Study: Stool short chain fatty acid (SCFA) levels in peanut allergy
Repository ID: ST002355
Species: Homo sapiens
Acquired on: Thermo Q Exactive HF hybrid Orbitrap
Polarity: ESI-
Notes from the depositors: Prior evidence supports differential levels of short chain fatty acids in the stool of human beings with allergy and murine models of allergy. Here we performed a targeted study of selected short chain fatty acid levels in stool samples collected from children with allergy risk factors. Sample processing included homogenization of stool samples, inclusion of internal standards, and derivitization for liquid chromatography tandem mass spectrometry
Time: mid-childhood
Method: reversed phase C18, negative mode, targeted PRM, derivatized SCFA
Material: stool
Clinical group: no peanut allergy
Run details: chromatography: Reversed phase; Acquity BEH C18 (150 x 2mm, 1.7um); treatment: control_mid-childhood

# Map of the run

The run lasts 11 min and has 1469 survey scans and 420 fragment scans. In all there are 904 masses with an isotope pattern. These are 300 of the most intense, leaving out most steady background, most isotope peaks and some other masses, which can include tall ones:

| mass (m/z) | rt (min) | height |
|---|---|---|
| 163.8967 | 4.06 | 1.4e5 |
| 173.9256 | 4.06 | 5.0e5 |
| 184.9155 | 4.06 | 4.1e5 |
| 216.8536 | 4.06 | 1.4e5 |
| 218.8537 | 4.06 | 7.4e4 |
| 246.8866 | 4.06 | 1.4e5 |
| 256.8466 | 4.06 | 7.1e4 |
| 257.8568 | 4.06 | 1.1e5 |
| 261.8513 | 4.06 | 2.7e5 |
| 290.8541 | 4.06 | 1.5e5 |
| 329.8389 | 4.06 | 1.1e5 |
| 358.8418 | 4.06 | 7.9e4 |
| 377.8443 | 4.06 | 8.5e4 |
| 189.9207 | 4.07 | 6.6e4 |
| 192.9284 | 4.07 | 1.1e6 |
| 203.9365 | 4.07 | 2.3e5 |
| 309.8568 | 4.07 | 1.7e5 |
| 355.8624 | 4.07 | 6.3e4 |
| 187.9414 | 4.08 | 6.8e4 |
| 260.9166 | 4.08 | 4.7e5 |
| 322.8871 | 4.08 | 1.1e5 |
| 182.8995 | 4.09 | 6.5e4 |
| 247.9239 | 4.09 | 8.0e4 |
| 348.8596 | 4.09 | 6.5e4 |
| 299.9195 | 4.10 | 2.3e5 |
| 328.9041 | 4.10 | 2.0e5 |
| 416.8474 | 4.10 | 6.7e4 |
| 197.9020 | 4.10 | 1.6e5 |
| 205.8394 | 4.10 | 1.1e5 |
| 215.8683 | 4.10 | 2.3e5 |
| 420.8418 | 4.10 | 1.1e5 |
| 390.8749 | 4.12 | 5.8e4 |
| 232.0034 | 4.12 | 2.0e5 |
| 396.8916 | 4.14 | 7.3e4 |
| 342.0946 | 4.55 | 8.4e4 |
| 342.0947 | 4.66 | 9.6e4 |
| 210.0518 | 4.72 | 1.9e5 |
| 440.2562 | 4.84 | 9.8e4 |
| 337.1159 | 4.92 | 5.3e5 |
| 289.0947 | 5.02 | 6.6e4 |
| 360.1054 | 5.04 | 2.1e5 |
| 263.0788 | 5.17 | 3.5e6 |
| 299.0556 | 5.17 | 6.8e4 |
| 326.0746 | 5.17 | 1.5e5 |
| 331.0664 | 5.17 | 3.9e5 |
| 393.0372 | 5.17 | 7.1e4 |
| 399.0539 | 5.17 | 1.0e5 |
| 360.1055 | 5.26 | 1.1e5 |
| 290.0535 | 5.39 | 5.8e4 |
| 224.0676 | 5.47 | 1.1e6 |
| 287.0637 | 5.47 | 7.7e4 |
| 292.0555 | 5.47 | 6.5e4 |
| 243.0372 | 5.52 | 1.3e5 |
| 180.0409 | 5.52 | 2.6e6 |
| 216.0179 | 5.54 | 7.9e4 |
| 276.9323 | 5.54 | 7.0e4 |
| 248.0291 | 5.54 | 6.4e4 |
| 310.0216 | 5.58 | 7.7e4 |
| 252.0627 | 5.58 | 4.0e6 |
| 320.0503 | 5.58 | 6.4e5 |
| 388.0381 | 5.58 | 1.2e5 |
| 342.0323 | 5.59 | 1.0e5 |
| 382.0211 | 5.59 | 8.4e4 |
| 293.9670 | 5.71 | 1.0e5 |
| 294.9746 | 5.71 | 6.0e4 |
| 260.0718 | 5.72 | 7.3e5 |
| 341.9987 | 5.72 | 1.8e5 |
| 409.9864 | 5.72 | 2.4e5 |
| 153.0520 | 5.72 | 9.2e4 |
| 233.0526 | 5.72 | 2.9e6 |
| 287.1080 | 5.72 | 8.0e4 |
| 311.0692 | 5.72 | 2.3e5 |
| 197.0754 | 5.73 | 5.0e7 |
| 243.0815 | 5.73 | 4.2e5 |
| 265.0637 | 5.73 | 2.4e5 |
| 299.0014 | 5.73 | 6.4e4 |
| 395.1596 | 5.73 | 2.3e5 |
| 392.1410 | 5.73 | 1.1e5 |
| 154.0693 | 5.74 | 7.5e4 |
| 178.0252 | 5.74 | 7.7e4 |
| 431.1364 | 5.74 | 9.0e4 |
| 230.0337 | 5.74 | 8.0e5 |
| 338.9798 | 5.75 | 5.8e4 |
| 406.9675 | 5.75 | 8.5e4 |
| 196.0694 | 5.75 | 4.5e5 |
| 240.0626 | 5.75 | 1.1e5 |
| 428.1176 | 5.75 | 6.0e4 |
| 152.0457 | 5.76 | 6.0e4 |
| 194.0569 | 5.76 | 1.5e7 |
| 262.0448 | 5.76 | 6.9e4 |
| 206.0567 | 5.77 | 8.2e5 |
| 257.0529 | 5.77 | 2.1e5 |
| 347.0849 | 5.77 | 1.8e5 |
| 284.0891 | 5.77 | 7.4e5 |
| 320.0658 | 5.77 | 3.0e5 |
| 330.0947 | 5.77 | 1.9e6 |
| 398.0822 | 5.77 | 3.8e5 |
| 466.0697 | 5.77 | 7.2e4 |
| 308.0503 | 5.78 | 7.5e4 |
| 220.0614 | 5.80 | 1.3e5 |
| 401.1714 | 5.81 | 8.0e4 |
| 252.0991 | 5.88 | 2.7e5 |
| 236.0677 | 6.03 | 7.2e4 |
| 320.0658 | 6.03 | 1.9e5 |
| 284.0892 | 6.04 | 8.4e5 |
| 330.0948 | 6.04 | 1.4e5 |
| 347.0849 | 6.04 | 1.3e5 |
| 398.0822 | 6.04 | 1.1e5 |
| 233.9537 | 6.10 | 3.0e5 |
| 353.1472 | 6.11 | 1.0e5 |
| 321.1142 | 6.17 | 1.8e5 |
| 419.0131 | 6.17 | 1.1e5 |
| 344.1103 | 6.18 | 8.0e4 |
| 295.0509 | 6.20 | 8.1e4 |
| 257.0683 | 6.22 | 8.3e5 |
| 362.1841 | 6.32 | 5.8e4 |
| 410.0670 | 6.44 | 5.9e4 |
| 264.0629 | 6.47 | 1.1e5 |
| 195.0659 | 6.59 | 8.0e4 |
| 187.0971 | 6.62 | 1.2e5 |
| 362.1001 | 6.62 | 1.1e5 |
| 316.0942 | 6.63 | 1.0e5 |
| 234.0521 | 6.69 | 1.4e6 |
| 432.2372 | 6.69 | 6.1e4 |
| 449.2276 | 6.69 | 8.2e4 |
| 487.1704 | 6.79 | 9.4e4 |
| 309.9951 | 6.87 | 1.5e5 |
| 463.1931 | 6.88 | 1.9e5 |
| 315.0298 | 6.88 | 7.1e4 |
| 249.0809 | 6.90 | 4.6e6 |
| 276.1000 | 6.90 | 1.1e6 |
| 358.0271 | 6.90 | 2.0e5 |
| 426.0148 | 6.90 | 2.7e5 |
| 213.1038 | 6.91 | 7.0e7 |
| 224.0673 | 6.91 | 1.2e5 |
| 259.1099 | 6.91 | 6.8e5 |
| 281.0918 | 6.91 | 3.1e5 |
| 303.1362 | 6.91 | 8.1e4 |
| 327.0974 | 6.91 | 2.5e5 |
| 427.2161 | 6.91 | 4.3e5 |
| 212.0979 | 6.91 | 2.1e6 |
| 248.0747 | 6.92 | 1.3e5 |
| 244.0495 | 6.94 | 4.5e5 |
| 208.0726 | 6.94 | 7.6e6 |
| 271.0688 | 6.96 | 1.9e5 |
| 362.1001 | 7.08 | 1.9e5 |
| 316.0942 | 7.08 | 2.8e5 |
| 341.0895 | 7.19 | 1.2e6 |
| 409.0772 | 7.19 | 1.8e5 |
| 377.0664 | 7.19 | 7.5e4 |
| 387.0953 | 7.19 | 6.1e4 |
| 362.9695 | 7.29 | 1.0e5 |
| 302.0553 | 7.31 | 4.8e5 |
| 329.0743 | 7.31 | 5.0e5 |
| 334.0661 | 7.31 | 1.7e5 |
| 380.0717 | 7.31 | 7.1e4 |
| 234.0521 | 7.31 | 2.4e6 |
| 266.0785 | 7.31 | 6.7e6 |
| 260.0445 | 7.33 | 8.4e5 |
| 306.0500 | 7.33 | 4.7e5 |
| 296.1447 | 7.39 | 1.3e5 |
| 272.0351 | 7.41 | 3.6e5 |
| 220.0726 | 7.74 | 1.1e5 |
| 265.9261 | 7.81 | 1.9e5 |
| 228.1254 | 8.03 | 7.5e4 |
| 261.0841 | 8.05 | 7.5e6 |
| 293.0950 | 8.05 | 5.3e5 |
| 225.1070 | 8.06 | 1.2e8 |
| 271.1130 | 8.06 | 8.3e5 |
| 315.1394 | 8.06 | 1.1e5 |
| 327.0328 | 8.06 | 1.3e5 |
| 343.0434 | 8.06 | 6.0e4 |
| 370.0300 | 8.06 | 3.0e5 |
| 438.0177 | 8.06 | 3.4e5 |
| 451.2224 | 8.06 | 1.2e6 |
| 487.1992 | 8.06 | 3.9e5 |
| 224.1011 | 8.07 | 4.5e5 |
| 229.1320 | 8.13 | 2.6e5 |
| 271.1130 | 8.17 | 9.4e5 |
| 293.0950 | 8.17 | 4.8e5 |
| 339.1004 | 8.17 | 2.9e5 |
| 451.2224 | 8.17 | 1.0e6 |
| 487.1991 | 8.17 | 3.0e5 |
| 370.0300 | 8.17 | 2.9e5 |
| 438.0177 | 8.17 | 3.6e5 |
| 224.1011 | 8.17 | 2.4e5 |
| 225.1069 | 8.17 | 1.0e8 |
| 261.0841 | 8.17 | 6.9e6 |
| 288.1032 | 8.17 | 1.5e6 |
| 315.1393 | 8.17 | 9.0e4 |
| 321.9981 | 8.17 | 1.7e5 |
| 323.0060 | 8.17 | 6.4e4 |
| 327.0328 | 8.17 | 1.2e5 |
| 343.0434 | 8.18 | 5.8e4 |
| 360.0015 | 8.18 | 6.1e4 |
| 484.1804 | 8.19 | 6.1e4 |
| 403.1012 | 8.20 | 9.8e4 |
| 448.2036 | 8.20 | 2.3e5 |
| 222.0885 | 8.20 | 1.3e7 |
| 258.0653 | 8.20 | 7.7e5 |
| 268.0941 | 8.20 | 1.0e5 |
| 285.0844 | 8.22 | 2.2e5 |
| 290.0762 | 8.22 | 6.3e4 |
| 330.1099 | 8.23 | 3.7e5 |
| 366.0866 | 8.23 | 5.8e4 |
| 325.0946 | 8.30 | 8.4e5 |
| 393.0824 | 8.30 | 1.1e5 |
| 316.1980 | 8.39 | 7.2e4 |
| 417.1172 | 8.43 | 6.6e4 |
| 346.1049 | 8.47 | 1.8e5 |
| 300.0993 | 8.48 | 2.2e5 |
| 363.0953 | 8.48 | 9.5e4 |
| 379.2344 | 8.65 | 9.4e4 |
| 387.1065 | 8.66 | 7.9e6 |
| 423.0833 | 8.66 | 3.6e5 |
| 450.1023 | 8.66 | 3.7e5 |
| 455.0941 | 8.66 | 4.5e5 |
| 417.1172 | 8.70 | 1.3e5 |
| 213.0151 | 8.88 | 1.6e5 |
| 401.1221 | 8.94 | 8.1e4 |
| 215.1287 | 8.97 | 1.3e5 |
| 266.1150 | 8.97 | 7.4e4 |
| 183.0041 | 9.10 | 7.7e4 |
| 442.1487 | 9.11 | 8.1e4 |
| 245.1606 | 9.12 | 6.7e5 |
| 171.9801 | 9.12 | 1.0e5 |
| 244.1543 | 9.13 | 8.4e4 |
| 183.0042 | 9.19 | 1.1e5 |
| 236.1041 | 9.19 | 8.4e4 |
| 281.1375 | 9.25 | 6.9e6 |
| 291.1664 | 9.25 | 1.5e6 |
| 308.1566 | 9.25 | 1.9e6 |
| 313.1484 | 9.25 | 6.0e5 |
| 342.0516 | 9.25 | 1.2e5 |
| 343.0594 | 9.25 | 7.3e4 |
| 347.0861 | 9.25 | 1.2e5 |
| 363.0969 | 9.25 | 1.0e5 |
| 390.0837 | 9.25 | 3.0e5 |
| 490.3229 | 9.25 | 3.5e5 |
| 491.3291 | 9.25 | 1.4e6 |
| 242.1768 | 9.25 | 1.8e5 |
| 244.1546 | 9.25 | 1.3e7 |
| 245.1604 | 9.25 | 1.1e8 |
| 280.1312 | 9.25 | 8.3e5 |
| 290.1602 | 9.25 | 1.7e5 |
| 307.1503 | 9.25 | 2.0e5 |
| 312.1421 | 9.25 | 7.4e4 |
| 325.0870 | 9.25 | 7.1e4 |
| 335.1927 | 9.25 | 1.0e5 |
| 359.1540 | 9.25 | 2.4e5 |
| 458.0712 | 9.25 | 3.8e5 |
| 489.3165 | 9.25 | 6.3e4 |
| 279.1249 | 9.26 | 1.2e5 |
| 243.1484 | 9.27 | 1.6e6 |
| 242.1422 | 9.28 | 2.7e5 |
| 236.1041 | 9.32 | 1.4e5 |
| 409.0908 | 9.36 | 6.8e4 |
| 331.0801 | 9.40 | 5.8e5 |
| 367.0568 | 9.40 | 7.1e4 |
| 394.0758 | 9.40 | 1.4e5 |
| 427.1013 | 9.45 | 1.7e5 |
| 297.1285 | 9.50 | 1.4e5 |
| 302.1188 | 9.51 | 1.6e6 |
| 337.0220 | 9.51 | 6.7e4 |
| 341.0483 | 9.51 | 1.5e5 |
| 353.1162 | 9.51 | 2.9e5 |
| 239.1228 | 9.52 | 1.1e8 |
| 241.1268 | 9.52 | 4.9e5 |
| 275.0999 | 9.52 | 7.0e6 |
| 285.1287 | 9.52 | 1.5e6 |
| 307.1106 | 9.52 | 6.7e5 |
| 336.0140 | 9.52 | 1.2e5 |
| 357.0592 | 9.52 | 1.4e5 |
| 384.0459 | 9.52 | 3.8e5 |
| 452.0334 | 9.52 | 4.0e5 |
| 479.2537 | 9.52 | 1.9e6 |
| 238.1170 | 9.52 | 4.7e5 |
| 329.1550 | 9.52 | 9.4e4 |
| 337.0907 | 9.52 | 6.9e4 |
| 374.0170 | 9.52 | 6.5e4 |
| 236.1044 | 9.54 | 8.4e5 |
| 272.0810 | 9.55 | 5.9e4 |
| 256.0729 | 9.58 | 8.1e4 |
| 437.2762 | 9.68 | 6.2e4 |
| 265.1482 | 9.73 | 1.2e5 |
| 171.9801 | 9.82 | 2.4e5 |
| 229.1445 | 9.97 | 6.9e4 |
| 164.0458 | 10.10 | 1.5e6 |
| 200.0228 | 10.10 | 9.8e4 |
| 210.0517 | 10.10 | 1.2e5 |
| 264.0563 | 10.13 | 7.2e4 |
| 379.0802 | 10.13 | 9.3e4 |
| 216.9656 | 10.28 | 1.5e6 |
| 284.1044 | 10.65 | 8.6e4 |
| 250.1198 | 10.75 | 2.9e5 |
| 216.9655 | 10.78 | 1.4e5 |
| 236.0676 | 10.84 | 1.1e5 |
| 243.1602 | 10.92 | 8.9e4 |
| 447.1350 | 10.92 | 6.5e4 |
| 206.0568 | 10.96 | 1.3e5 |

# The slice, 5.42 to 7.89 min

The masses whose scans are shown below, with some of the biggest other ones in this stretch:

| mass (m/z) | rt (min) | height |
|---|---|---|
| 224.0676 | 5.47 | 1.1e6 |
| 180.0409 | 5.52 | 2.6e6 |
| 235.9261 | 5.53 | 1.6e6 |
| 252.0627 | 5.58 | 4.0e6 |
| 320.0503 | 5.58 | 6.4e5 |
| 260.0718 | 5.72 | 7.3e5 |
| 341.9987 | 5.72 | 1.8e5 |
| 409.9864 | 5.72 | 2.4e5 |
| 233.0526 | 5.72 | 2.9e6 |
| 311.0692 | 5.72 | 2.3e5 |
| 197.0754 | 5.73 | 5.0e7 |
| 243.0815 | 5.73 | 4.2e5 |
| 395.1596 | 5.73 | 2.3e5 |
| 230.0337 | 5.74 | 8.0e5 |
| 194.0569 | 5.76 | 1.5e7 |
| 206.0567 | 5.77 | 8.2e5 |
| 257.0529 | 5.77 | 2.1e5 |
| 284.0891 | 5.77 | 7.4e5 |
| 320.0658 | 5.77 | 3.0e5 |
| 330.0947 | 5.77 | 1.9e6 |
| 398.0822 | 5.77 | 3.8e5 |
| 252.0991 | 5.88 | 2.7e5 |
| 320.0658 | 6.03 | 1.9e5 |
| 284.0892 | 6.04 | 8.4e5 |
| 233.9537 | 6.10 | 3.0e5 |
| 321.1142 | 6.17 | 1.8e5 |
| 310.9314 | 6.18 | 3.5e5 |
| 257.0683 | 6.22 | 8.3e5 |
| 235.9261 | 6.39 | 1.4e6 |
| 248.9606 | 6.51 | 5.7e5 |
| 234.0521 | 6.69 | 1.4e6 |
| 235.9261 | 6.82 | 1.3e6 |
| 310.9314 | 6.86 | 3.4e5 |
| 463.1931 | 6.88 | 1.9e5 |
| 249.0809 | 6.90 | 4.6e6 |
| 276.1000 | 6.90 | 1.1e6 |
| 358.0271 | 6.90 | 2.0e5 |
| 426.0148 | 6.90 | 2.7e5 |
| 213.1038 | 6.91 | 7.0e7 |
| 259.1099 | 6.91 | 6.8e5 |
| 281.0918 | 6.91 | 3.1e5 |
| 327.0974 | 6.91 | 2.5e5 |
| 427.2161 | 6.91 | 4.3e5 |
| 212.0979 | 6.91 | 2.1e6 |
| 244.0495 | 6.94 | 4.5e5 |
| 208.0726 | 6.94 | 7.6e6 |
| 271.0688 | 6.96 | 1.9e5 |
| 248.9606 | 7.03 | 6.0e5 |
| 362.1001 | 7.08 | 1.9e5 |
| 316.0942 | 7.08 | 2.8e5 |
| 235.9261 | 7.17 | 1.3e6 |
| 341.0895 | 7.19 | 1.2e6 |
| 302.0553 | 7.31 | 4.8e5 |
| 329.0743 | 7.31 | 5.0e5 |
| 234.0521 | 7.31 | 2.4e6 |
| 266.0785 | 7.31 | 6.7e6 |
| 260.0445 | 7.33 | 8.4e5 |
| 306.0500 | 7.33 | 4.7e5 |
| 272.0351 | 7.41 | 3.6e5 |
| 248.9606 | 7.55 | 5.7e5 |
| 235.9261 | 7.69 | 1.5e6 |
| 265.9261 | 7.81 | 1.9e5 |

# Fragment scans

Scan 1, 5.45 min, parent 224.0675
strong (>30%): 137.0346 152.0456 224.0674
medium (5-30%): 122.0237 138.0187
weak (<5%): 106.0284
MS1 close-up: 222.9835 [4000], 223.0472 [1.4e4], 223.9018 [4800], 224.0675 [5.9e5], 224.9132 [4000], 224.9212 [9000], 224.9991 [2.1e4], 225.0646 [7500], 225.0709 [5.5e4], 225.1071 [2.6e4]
Likely 2-hydroxy-N'-(4-nitrophenyl)propanehydrazide, CC(O)C(=O)NNc1ccc([N+](=O)[O-])cc1 (C9H11N3O4, [M-H]-). Confidence 0.72.
Chance of each structure for C9H11N3O4 [M-H]-:
0.72 2-hydroxy-N'-(4-nitrophenyl)propanehydrazide, CC(O)C(=O)NNc1ccc([N+](=O)[O-])cc1
0.28 none of these
Peak formulas, by exact mass:
m/z 224.0674 C9H10N3O4- (precursor)
m/z 152.0456 C6H6N3O2-
m/z 138.0187 C6H4NO3-
m/z 137.0346 C6H5N2O2-
m/z 122.0237 C6H4NO2-

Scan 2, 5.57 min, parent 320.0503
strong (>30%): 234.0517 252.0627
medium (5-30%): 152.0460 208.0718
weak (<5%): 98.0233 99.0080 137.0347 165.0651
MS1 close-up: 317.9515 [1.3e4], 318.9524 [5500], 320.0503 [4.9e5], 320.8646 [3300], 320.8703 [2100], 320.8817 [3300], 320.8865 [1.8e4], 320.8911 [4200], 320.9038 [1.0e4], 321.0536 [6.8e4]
Likely formula C10H11N3O5 ([M-H+HCOONa]-, ion C11H11N3NaO7-). Another ion of the same compound would help confirm this. Confidence 0.77.
Peak formulas, by exact mass:
m/z 252.0627 C10H10N3O5-
m/z 234.0517 C10H8N3O4-
m/z 208.0718 C9H10N3O3-
m/z 152.0460 C6H6N3O2-
m/z 99.0080 C4H3O3-

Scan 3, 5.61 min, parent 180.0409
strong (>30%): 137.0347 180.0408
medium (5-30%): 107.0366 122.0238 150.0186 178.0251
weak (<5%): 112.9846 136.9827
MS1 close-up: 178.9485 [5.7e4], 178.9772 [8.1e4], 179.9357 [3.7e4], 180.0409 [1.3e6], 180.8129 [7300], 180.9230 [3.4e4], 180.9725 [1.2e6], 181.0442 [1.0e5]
Likely formula C7H7N3O3 ([M-H]-, ion C7H6N3O3-). Confidence 0.77.
Chance of each structure for C7H7N3O3 [M-H]-:
0.23 N-(4-nitroanilino)formamide, O=CNNc1ccc([N+](=O)[O-])cc1
0.05 2-hydrazinyl-5-nitrobenzaldehyde, NNc1ccc([N+](=O)[O-])cc1C=O
0.72 none of these
Peak formulas, by exact mass:
m/z 180.0408 C7H6N3O3- (precursor)
m/z 137.0347 C6H5N2O2-
m/z 122.0238 C6H4NO2-

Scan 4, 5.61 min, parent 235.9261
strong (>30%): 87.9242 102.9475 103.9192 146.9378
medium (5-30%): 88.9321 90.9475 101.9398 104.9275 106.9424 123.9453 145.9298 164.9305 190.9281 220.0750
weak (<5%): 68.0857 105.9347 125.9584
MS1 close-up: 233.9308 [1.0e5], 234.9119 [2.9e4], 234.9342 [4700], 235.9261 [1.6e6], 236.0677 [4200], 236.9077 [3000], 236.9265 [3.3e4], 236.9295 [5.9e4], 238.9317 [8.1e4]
Likely inorganic or metal-containing ion. Confidence 0.80.

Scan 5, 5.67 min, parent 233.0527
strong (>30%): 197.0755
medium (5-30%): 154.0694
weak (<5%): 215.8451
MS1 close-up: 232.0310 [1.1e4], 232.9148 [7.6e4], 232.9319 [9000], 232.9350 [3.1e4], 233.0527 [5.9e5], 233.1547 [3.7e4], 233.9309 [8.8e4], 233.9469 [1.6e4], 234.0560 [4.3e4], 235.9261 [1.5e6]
Tentative composition C9H14ClN2OS-. A better scan would help confirm this. Confidence 0.81.
Peak formulas, by exact mass:
m/z 197.0755 C9H13N2OS-
m/z 154.0694 C8H12NS-

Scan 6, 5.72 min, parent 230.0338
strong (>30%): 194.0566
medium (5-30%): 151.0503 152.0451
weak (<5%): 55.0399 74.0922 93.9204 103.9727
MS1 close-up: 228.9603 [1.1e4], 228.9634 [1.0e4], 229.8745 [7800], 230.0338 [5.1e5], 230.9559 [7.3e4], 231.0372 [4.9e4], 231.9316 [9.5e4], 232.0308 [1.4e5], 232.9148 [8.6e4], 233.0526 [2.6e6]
[M+Cl]- of C8H9N3O3; best candidate, uncertain: N'-(4-nitrophenyl)acetohydrazide, CC(=O)NNc1ccc([N+](=O)[O-])cc1. Confidence 0.54.
Chance of each structure for C8H9N3O3 [M+Cl]-:
0.54 N'-(4-nitrophenyl)acetohydrazide, CC(=O)NNc1ccc([N+](=O)[O-])cc1
0.46 none of these
Peak formulas, by exact mass:
m/z 194.0566 C8H8N3O3-
m/z 152.0451 C6H6N3O2-
m/z 151.0503 C7H7N2O2-

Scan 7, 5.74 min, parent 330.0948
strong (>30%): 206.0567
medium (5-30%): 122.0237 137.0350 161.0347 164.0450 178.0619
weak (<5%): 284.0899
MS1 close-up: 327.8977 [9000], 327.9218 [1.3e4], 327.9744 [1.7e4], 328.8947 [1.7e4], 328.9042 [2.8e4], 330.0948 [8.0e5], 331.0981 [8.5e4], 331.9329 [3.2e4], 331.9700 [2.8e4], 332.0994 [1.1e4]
Tentative composition C12H16N3O8-. A better scan would help confirm this. Confidence 0.73.
Peak formulas, by exact mass:
m/z 206.0567 C9H8N3O3-
m/z 178.0619 C8H8N3O2-
m/z 164.0450 C7H6N3O2-
m/z 161.0347 C8H5N2O2-
m/z 137.0350 C6H5N2O2-
m/z 122.0237 C6H4NO2-

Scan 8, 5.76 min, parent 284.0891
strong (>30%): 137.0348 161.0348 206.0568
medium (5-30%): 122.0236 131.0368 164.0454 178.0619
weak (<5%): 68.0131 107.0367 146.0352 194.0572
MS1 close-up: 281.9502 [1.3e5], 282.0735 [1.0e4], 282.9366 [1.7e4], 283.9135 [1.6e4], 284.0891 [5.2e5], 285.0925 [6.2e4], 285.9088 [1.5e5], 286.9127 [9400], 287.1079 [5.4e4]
Appears at about the same time as scan 7, and the two masses fit one molecule, C11H15N3O6, as [M+HCOO]- there and [M-H]- here. That would make the ion C11H14N3O6-.
Peak formulas, by exact mass:
m/z 206.0568 C9H8N3O3-
m/z 178.0619 C8H8N3O2-
m/z 164.0454 C7H6N3O2-
m/z 161.0348 C8H5N2O2-
m/z 137.0348 C6H5N2O2-
m/z 122.0236 C6H4NO2-
m/z 68.0131 C3H2NO-

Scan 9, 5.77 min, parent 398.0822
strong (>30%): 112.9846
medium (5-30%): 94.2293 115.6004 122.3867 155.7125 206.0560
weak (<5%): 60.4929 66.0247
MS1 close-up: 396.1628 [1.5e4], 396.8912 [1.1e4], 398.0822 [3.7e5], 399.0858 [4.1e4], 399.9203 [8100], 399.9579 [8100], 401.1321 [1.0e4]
Comes out with scan 7, and the two masses fit one molecule, C11H15N3O6, as [M+HCOO]- there and [M+HCOO+HCOONa]- here. The ion is then C13H17N3NaO10-.
Peak formulas, by exact mass:
m/z 206.0560 C9H8N3O3-
m/z 112.9846 C2H2NaO4-

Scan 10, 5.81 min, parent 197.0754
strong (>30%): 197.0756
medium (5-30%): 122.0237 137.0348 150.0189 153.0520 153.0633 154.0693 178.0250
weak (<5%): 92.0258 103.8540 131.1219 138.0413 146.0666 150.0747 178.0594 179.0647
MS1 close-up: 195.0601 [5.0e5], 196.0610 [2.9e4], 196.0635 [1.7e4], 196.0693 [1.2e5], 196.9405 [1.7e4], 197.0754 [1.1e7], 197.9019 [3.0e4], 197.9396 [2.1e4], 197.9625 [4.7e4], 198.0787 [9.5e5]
Elutes with scan 5, and the two masses fit one molecule, C9H14N2OS, as [M+Cl]- there and [M-H]- here. Going by this scan only: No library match. No confident formula. Precursor loses HNCO to 154.0693.

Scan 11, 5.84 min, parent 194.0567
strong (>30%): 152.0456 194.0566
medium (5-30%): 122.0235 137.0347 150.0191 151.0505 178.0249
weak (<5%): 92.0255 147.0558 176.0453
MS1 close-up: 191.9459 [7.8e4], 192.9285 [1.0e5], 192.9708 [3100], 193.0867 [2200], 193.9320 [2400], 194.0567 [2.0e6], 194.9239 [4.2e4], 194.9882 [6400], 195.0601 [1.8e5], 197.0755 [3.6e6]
Elutes with scan 6, and together they fit one molecule, C8H9N3O3, as [M+Cl]- there and [M-H]- here. Tentatively N'-(4-nitrophenyl)acetohydrazide, CC(=O)NNc1ccc([N+](=O)[O-])cc1 or a related isomer (C8H9N3O3, [M-H]-). Confidence 0.51.
Chance of each structure for C8H9N3O3 [M-H]-:
0.33 N'-(4-nitrophenyl)acetohydrazide, CC(=O)NNc1ccc([N+](=O)[O-])cc1
0.67 none of these
Peak formulas, by exact mass:
m/z 194.0566 C8H8N3O3- (precursor)
m/z 178.0249 C7H4N3O3-
m/z 176.0453 C8H6N3O2-
m/z 152.0456 C6H6N3O2-
m/z 151.0505 C7H7N2O2-
m/z 150.0191 C7H4NO3-
m/z 137.0347 C6H5N2O2-
m/z 122.0235 C6H4NO2-
m/z 92.0255 C4H2N3-

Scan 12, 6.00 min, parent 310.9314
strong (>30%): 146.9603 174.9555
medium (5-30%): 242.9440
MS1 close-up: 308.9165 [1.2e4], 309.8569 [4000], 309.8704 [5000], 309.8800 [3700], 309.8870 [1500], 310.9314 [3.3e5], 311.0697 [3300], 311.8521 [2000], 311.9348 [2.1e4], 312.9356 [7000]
Likely inorganic or metal-containing ion. Confidence 0.80.

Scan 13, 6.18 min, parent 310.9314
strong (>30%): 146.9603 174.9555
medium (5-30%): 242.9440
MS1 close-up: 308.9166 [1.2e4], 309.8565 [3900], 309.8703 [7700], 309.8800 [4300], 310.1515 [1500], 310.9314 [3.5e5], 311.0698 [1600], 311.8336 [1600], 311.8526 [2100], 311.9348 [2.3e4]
Likely inorganic or metal-containing ion. Confidence 0.80.

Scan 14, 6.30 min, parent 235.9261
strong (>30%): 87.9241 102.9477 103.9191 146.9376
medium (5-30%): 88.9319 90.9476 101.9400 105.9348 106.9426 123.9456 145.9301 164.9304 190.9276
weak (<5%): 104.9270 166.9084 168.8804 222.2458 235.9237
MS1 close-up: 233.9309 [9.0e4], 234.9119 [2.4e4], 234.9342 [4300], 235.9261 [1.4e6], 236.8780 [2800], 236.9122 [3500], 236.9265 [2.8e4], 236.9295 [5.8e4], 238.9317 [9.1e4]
Likely inorganic or metal-containing ion. Confidence 0.80.

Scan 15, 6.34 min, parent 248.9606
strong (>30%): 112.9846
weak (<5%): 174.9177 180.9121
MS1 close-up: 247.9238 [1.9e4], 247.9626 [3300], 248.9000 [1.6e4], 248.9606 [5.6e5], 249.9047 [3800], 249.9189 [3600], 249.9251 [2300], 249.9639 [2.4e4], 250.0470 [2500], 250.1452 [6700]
Likely inorganic or metal-containing ion. A better scan would help confirm this. Confidence 0.78.

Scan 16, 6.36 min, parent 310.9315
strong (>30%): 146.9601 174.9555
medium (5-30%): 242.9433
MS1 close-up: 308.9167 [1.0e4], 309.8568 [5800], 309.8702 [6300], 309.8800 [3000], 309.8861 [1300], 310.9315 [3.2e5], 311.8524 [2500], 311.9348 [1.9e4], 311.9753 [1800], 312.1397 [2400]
Likely inorganic or metal-containing ion. Confidence 0.80.

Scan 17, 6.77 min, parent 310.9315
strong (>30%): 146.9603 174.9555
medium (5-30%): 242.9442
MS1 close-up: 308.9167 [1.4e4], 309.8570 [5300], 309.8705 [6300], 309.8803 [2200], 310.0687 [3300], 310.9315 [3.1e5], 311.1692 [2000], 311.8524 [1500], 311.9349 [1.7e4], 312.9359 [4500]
Likely inorganic or metal-containing ion. Confidence 0.80.

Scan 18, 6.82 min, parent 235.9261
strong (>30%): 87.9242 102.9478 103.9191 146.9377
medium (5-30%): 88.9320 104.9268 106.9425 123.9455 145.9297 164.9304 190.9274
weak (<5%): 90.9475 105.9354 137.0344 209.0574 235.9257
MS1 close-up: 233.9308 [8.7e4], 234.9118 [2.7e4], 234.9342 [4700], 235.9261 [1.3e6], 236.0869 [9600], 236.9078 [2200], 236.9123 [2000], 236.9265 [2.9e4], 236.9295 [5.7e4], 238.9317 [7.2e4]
Likely inorganic or metal-containing ion. Confidence 0.80.

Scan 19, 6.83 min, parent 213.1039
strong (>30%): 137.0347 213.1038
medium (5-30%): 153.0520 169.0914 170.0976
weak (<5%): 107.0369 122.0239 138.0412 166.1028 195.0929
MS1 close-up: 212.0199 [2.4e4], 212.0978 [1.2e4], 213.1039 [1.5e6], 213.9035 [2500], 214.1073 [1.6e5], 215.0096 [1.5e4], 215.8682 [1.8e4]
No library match. No confident formula. Precursor loses HNCO to 170.0976.

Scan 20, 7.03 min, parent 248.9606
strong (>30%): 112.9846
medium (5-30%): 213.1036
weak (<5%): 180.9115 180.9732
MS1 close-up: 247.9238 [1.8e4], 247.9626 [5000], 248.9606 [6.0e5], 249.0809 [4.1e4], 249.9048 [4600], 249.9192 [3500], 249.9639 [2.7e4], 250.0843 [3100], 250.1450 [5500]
Likely inorganic or metal-containing ion. A better scan would help confirm this. Confidence 0.78.

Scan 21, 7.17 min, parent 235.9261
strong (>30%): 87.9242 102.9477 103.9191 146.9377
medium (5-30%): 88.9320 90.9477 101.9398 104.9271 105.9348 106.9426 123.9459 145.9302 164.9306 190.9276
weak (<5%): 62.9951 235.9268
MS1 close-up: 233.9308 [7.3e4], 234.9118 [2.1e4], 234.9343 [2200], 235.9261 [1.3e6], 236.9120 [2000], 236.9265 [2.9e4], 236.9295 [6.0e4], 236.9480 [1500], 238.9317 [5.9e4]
Likely inorganic or metal-containing ion. Confidence 0.80.

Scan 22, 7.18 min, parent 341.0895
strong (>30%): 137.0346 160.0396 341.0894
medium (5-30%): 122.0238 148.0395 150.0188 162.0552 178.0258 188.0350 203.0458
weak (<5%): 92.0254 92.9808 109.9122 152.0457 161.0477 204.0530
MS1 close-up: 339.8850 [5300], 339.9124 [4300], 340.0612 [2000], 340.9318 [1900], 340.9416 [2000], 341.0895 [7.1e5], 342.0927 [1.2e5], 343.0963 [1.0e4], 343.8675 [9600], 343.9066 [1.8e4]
Tentative composition C16H13N4O5-. Confidence 0.73.
Peak formulas, by exact mass:
m/z 341.0894 C16H13N4O5- (precursor)
m/z 203.0458 C10H7N2O3-
m/z 188.0350 C10H6NO3-
m/z 178.0258 C7H4N3O3-
m/z 162.0552 C9H8NO2-
m/z 160.0396 C9H6NO2-
m/z 152.0457 C6H6N3O2-
m/z 150.0188 C7H4NO3-
m/z 148.0395 C8H6NO2-
m/z 137.0346 C6H5N2O2-
m/z 122.0238 C6H4NO2-
m/z 92.0254 C4H2N3-

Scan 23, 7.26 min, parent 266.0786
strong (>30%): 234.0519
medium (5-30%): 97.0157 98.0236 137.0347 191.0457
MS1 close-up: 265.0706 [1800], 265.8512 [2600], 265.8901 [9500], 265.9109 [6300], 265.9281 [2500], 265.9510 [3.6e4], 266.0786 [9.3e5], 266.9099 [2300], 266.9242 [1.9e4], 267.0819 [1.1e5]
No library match. Tentative formulas, best first: C11H12N3O5- 0.24. Precursor loses CH4O to 234.0519.

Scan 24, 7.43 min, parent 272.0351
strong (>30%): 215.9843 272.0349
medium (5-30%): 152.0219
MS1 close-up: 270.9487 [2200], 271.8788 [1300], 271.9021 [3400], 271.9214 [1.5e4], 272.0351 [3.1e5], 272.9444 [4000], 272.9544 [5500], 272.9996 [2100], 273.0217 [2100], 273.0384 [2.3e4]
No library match. Tentative formulas, best first: C9H10N3O5S- 0.13.

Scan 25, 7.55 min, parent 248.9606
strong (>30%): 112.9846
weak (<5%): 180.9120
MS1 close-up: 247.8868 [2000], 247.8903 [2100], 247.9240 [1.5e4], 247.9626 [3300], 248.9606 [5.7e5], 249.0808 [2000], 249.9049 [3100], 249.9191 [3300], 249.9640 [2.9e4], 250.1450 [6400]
Likely inorganic or metal-containing ion. Confidence 0.65.

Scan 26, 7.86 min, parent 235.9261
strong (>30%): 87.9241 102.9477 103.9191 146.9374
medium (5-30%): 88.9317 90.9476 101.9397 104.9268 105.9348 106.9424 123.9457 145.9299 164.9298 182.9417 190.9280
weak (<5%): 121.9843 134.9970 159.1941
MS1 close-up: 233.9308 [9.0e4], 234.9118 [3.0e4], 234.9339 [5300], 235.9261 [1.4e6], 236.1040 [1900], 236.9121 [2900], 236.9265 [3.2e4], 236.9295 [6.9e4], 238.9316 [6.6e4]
Likely inorganic or metal-containing ion. Confidence 0.80.

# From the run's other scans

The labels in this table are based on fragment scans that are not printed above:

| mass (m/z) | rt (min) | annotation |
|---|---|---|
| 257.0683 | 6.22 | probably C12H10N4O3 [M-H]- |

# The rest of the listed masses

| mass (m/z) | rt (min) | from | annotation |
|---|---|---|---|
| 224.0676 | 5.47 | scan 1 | likely 2-hydroxy-N'-(4-nitrophenyl)propanehydrazide, C9H11N3O4 [M-H]- |
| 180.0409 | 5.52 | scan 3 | probably C7H7N3O3 [M-H]- |
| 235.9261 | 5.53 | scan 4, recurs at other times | probably an inorganic or metal-containing ion (perhaps background, or a peak's tail) |
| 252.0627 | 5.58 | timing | probably [M-H]- of the molecule that gives 320.0503 (C10H11N3O5) |
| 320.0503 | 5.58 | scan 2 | probably C10H11N3O5 [M-H+HCOONa]- |
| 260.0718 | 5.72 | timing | probably [M+NO3]- of the molecule that gives 233.0526 (tentatively C9H14N2OS) |
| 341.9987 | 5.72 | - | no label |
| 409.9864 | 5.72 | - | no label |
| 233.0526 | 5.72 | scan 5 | tentatively C9H14ClN2OS-, which with 197.0754, 243.0815, 260.0718, 311.0692 and 395.1596 fits [M+Cl]- of C9H14N2OS |
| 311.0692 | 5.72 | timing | probably [M+CF3COO]- of the molecule that gives 233.0526 (tentatively C9H14N2OS) |
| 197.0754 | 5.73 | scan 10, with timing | probably [M-H]- of the molecule that gives 233.0526 (tentatively C9H14N2OS) |
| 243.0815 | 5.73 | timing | probably [M+HCOO]- of the molecule that gives 233.0526 (tentatively C9H14N2OS) |
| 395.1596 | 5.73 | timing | probably [2M-H]- of the molecule that gives 233.0526 (tentatively C9H14N2OS) |
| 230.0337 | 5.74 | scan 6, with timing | probably [M+Cl]- of the molecule that gives 194.0569 (tentatively N'-(4-nitrophenyl)acetohydrazide or an isomer) |
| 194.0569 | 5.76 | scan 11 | tentatively N'-(4-nitrophenyl)acetohydrazide or an isomer, C8H9N3O3 [M-H]- |
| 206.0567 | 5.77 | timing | probably an in-source fragment of the molecule that gives 330.0947 (tentatively C11H15N3O6) |
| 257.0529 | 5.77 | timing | probably [M+NO3]- of the molecule that gives 194.0569 (tentatively N'-(4-nitrophenyl)acetohydrazide or an isomer) |
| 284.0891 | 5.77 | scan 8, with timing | probably [M-H]- of the molecule that gives 330.0947 (tentatively C11H15N3O6) |
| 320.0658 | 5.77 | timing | probably [M+Cl]- of the molecule that gives 330.0947 (tentatively C11H15N3O6) |
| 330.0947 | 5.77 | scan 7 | tentatively C12H16N3O8-, which with 284.0891, 320.0658, 398.0822 and 206.0567 fits [M+HCOO]- of C11H15N3O6 |
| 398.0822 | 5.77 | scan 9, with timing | probably [M+HCOO+HCOONa]- of the molecule that gives 330.0947 (tentatively C11H15N3O6) |
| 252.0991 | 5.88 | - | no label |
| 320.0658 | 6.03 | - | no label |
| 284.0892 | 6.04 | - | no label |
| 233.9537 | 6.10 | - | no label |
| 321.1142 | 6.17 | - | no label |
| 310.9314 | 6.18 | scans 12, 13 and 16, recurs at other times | probably an inorganic or metal-containing ion (perhaps background, or a peak's tail) |
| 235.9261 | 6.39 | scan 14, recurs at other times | probably an inorganic or metal-containing ion (perhaps background, or a peak's tail) |
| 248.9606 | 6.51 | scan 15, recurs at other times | probably an inorganic or metal-containing ion (perhaps background, or a peak's tail) |
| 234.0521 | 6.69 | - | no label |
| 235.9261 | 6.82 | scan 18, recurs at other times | probably an inorganic or metal-containing ion (perhaps background, or a peak's tail) |
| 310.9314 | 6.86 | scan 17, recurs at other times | probably an inorganic or metal-containing ion (perhaps background, or a peak's tail) |
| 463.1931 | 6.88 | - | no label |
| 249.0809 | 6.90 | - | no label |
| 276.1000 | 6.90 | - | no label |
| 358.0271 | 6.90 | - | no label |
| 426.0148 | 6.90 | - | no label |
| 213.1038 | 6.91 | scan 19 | no label |
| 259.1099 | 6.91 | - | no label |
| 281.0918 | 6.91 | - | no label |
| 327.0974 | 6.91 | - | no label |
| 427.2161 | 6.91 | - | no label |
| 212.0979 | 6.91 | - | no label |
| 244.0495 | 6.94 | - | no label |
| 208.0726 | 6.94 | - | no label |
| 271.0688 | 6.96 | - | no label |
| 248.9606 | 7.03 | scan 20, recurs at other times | probably an inorganic or metal-containing ion (perhaps background, or a peak's tail) |
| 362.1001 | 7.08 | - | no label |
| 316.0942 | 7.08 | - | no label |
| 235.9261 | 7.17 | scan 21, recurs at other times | probably an inorganic or metal-containing ion (perhaps background, or a peak's tail) |
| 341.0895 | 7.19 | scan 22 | tentatively C16H13N4O5- |
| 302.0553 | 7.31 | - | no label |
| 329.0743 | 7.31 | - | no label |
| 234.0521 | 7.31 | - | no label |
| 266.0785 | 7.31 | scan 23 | no label |
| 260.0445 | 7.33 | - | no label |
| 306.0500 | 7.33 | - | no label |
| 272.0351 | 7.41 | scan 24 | no label |
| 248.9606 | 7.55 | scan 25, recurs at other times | probably an inorganic or metal-containing ion (perhaps background, or a peak's tail) |
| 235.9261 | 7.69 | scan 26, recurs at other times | probably an inorganic or metal-containing ion (perhaps background, or a peak's tail) |
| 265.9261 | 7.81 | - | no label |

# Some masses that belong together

- At 5.58 min, 2 masses probably come from one molecule, C10H11N3O5: 320.0503 [M-H+HCOONa]- and 252.0627 [M-H]-.
- At 5.72 min, 6 masses probably come from one molecule, C9H14N2OS: 233.0526 [M+Cl]-, 197.0754 [M-H]-, 243.0815 [M+HCOO]-, 260.0718 [M+NO3]-, 311.0692 [M+CF3COO]- and 395.1596 [2M-H]-.
- At 5.76 min, 3 masses probably come from one molecule, tentatively N'-(4-nitrophenyl)acetohydrazide or an isomer (C8H9N3O3): 194.0569 [M-H]-, 230.0337 [M+Cl]- and 257.0529 [M+NO3]-.
- At 5.77 min, 5 masses probably come from one molecule, C11H15N3O6: 330.0947 [M+HCOO]-, 284.0891 [M-H]-, 320.0658 [M+Cl]-, 398.0822 [M+HCOO+HCOONa]- and 206.0567 fragment.